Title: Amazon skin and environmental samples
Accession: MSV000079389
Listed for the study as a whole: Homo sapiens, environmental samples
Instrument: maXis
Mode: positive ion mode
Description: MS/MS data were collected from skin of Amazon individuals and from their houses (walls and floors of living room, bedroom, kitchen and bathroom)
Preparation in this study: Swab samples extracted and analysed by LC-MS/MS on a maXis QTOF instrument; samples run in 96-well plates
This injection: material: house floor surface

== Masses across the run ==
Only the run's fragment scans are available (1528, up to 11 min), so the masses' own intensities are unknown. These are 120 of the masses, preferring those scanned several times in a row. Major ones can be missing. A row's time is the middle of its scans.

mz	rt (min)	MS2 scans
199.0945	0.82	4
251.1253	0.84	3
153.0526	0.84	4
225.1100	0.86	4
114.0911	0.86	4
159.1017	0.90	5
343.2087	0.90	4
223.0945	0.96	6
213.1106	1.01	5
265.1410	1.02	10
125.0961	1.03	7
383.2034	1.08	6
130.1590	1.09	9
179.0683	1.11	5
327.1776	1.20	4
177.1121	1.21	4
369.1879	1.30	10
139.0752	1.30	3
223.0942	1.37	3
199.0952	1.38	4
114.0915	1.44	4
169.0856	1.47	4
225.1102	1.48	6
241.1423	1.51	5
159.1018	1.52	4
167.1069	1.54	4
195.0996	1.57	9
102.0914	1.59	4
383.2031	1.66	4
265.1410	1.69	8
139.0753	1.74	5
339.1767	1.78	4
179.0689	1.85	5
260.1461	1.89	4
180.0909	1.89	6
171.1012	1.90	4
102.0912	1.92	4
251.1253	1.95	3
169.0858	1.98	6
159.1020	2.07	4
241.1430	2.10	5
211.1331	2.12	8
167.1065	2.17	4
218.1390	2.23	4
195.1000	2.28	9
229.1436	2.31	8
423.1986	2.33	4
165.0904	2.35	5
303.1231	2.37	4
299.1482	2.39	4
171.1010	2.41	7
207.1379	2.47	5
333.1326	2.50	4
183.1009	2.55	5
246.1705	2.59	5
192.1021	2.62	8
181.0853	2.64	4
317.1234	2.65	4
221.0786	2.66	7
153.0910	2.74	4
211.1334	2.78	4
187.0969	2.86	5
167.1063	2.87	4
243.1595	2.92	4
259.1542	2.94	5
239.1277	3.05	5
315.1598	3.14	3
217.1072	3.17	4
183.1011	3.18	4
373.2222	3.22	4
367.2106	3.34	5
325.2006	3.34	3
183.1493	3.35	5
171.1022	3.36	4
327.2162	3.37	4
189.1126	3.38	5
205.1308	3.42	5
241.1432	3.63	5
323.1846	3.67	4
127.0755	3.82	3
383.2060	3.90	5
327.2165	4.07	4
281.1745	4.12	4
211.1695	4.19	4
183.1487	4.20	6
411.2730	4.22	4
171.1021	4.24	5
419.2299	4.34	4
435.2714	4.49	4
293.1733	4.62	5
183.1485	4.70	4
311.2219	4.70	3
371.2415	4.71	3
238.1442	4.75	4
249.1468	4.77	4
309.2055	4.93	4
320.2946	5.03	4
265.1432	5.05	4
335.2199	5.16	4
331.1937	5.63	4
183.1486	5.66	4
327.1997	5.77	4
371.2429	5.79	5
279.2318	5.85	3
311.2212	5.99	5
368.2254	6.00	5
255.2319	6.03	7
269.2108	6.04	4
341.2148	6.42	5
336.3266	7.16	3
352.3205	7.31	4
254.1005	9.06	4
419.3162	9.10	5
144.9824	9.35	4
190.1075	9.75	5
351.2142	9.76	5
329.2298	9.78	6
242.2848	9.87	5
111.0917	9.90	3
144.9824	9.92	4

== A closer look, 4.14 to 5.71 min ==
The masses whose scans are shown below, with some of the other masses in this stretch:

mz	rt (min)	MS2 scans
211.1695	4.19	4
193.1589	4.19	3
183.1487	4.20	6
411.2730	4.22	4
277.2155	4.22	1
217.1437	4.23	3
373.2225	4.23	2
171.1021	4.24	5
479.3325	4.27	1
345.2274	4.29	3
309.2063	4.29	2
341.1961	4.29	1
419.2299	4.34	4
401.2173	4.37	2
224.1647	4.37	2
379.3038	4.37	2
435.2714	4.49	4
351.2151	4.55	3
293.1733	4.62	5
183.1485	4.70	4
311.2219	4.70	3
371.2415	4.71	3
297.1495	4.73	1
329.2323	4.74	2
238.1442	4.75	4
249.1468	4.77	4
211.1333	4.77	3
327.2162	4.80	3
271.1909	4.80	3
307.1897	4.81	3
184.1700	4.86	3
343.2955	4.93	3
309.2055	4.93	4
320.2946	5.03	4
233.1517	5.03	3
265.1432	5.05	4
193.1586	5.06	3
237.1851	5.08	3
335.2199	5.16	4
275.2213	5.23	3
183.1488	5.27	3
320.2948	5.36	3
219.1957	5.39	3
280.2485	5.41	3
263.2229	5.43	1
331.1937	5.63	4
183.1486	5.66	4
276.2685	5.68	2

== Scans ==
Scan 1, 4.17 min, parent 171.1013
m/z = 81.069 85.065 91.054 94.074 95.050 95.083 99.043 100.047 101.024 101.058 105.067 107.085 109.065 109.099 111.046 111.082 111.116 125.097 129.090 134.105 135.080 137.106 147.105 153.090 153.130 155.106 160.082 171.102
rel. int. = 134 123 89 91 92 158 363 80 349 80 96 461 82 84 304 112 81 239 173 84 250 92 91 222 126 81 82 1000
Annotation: Ion formula C9H15O3+; adduct and structure open. This scan alone may not settle the call.

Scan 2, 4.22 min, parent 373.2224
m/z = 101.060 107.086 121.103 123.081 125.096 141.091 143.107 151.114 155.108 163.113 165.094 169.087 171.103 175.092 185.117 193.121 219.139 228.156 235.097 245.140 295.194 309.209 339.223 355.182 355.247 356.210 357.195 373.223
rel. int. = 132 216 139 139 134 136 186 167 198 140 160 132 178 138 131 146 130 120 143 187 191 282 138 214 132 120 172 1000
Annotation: Ion formula C19H33O7+; adduct and structure open. This ion alone may not settle the call.

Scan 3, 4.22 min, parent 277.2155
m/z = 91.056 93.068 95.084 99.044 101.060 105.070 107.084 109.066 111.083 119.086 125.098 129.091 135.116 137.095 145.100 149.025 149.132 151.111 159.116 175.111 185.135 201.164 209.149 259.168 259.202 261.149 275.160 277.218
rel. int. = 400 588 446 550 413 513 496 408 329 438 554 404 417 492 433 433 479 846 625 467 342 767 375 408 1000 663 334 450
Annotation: Ion formula probably C18H29O2+.

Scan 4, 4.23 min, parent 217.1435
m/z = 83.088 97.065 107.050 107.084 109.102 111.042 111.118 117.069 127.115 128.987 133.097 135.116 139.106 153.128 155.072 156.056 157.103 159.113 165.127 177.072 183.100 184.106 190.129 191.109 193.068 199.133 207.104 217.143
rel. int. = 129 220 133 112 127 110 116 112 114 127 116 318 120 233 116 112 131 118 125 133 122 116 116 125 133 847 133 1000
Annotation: Ion formula C11H21O4+; adduct and structure open.

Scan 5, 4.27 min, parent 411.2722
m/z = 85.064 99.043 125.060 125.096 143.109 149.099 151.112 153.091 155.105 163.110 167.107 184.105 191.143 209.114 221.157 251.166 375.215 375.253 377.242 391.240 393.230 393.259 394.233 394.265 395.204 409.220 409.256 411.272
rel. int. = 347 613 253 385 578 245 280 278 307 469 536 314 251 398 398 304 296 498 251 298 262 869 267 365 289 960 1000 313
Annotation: Ion formula probably C23H39O6+. This scan alone may not settle the call.

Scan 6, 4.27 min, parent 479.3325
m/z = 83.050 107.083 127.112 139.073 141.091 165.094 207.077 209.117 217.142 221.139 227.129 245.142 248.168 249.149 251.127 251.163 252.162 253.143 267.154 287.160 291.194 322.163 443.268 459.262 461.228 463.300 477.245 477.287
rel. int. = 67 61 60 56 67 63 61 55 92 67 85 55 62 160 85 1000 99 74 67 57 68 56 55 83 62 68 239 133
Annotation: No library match. Tentative formulas, best first: C23H47N2O8+, score 0.34. Small ions: 127.112 C8H15O+.

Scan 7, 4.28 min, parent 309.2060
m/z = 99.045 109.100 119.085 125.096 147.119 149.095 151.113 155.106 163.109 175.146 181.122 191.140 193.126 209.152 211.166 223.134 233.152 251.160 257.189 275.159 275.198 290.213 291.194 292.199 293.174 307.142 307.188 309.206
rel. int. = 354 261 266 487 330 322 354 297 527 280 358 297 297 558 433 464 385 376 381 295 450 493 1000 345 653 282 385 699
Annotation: Ion formula probably C18H29O4+.

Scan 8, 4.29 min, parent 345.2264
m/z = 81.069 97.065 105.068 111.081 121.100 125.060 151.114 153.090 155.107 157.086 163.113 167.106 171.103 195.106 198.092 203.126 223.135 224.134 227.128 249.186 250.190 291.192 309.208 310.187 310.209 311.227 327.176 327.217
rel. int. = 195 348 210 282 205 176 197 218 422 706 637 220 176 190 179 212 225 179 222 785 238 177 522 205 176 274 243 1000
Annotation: Ion formula probably C18H33O6+. Estimated probability 0.69.
Peaks: 327.217 = C18H31O5+; 309.208 = C18H29O4+; 249.186 = C16H25O2+; 227.128 = C12H19O4+; 167.106 = C10H15O2+; 157.086 = C8H13O3+; 155.107 = C9H15O2+; 153.090 = C9H13O2+; 125.060 = C7H9O2+; 111.081 = C7H11O+; 97.065 = C6H9O+; 81.069 = C6H9+

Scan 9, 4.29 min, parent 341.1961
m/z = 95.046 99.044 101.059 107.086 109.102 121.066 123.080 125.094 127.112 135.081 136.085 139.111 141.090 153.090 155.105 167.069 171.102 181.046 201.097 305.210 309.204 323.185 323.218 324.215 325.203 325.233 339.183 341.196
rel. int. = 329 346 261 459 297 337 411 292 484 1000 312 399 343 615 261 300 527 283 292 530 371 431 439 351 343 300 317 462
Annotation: Ion formula probably C18H29O6+. This scan alone may not settle the call.

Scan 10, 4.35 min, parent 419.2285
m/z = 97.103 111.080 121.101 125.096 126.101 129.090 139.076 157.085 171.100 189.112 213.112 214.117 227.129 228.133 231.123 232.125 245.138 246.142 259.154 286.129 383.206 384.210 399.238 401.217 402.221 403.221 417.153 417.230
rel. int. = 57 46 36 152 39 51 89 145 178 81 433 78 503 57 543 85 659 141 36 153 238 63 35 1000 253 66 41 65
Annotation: Ion formula probably C20H35O9+.
Peaks: 401.217 = C20H33O8+; 383.206 = C20H31O7+; 245.138 = C12H21O5+; 231.123 = C11H19O5+; 227.129 = C12H19O4+; 213.112 = C11H17O4+; 189.112 = C9H17O4+; 171.100 = C9H15O3+; 157.085 = C8H13O3+; 139.076 = C8H11O2+; 129.090 = C7H13O2+; 125.096 = C8H13O+; 111.080 = C7H11O+

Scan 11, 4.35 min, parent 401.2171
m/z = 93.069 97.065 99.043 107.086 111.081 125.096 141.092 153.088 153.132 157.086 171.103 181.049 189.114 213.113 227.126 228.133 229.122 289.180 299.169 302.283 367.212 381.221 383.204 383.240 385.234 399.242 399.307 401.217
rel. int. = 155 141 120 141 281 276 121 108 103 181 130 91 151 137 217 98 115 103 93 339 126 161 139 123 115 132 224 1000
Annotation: Ion formula probably C20H33O8+. Estimated probability 0.54.
Peaks: 401.217 = C20H33O8+ (precursor); 383.204 = C20H31O7+; 299.169 = C12H27O8+; 289.180 = C18H25O3+; 227.126 = C12H19O4+; 213.113 = C11H17O4+; 181.049 = C9H9O4+; 171.103 = C9H15O3+; 157.086 = C8H13O3+; 141.092 = C8H13O2+; 125.096 = C8H13O+; 111.081 = C7H11O+; 107.086 = C8H11+; 99.043 = C5H7O2+; 97.065 = C6H9O+; 93.069 = C7H9+

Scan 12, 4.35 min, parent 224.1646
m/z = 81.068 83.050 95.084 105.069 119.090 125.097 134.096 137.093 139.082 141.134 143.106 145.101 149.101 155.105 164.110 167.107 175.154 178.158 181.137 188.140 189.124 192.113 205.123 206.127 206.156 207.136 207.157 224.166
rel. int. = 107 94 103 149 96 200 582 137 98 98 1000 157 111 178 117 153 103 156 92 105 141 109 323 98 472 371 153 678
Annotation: Ion formula C13H22NO2+; adduct and structure open. This scan alone may not settle the call.

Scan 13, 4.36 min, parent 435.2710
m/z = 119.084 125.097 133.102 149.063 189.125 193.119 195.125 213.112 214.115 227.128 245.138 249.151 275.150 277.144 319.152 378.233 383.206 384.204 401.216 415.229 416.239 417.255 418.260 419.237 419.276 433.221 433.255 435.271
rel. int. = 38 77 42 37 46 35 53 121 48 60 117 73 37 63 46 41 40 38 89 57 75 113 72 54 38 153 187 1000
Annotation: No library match. No formula scored well. Small ions: 133.102 C10H13+, 125.097 C8H13O+.

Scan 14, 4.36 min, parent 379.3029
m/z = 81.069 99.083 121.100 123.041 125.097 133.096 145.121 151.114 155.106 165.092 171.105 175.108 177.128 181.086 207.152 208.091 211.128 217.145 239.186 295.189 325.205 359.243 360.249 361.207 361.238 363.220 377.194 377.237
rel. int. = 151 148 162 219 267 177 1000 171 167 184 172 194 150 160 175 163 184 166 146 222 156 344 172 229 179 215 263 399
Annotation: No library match. No formula scored well. Small ions: 133.096 C5H13N2O2+, 125.097 C8H13O+.

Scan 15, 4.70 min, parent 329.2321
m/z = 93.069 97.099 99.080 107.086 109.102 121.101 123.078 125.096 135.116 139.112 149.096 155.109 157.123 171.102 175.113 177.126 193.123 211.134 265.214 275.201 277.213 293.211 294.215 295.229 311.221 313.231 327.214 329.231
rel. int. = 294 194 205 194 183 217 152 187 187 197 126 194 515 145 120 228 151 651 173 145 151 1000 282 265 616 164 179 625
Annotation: Ion C18H33O5+, likely [M+H]+ of C18H32O5; structure open. Estimated probability 0.80.
Peaks: 329.231 = C18H33O5+ (precursor); 311.221 = C18H31O4+; 293.211 = C18H29O3+; 275.201 = C18H27O2+; 211.134 = C12H19O3+; 177.126 = C12H17O+; 175.113 = C12H15O+; 171.102 = C9H15O3+; 157.123 = C9H17O2+; 149.096 = C10H13O+; 139.112 = C9H15O+; 135.116 = C10H15+; 125.096 = C8H13O+; 121.101 = C9H13+; 107.086 = C8H11+; 99.080 = C6H11O+; 93.069 = C7H9+

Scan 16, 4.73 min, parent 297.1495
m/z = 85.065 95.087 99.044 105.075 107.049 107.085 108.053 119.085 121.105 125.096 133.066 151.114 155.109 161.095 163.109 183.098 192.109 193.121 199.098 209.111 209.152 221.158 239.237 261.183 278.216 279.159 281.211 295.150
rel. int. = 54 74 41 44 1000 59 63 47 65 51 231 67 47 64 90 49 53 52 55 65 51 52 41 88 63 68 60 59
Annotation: Ion formula C19H21O3+; adduct and structure open. Estimated probability 0.99.
Possible structures for C19H20O3 [M+H]+ (probability): Platyphyllenone, O=C(C=CCCc1ccc(O)cc1)CCc1ccc(O)cc1, p=0.18; other, p=0.82
Peaks: 193.121 = C12H17O2+; 161.095 = C11H13O+; 125.096 = C8H13O+; 119.085 = C9H11+; 107.085 = C8H11+; 107.049 = C7H7O+; 99.044 = C5H7O2+; 95.087 = C7H11+; 85.065 = C5H9O+

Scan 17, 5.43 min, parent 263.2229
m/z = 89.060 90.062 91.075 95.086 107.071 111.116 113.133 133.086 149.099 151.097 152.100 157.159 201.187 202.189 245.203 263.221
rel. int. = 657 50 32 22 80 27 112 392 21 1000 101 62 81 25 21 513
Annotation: Ion C14H31O4+, likely [M+H]+ of C14H30O4; structure open. Estimated probability 0.98. Class: Organooxygen compounds.
Possible structures for C14H30O4 [M+H]+ (probability): 2-[2-(2-octoxyethoxy)ethoxy]ethanol, CCCCCCCCOCCOCCOCCO, p=0.50; 2-[2-[2-(2-ethylhexoxy)ethoxy]ethoxy]ethanol, CCCCC(CC)COCCOCCOCCO, p=0.04; other, p=0.46
Peaks: 263.221 = C14H31O4+ (precursor); 157.159 = C10H21O+; 151.097 = C6H15O4+; 113.133 = C8H17+; 107.071 = C4H11O3+

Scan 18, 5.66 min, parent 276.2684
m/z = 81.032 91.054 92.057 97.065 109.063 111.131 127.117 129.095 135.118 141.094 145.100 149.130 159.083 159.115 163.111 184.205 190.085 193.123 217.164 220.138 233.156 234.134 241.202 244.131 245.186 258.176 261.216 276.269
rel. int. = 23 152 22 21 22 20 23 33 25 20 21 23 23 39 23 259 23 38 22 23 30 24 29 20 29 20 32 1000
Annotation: Ion formula C19H34N+; adduct and structure open. Estimated probability 0.97. Class: Benzene and substituted derivatives.
Peaks: 276.269 = C19H34N+ (precursor); 184.205 = C12H26N+; 91.054 = C7H7+

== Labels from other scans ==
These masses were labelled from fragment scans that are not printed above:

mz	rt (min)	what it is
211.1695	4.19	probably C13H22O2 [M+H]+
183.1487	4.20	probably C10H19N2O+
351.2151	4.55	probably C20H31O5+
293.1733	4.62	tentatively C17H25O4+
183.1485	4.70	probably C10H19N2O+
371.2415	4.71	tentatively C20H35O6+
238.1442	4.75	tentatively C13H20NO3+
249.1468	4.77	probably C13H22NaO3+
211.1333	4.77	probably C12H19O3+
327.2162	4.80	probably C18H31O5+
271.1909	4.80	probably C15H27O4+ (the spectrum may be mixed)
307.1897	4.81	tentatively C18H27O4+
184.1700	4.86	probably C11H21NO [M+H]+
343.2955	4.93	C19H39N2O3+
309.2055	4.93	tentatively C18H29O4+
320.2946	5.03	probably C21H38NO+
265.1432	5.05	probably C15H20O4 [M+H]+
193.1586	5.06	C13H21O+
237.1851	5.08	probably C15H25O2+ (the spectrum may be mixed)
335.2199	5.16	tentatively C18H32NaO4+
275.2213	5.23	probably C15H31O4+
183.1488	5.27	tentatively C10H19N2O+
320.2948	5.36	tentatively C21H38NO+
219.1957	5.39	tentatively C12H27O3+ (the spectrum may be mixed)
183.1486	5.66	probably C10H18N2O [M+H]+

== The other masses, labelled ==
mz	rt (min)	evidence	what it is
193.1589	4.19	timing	probably [M+H-H2O]+ of the molecule that gives 211.1695 (C13H22O2)
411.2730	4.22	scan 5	tentatively C23H39O6+
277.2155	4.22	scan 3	tentatively C18H29O2+
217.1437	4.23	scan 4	probably C11H21O4+
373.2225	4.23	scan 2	probably C19H33O7+
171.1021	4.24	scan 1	probably C9H15O3+
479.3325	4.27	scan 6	unassigned
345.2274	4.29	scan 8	tentatively C18H33O6+
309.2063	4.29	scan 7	tentatively C18H29O4+
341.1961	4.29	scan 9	tentatively C18H29O6+
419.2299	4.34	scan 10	tentatively C20H35O9+
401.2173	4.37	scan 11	tentatively C20H33O8+
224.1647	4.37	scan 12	probably C13H22NO2+
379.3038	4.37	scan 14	unassigned
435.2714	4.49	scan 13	unassigned
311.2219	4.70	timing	probably [M+H-H2O]+ of the molecule that gives 329.2323 (C18H32O5)
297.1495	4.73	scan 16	C19H21O3+
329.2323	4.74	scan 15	probably C18H32O5 [M+H]+
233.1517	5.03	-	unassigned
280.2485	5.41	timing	probably [M+NH4]+ of the molecule that gives 263.2229 (C14H30O4)
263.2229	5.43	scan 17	probably C14H30O4 [M+H]+
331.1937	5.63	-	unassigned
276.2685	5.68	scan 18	C19H34N+

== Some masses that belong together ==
- At 4.19 min, 2 masses probably come from one molecule, C13H22O2: 211.1695 [M+H]+ and 193.1589 [M+H-H2O]+.
- At 4.74 min, 2 masses probably come from one molecule, C18H32O5: 329.2323 [M+H]+ and 311.2219 [M+H-H2O]+.
- At 5.43 min, 2 masses probably come from one molecule, C14H30O4: 263.2229 [M+H]+ and 280.2485 [M+NH4]+.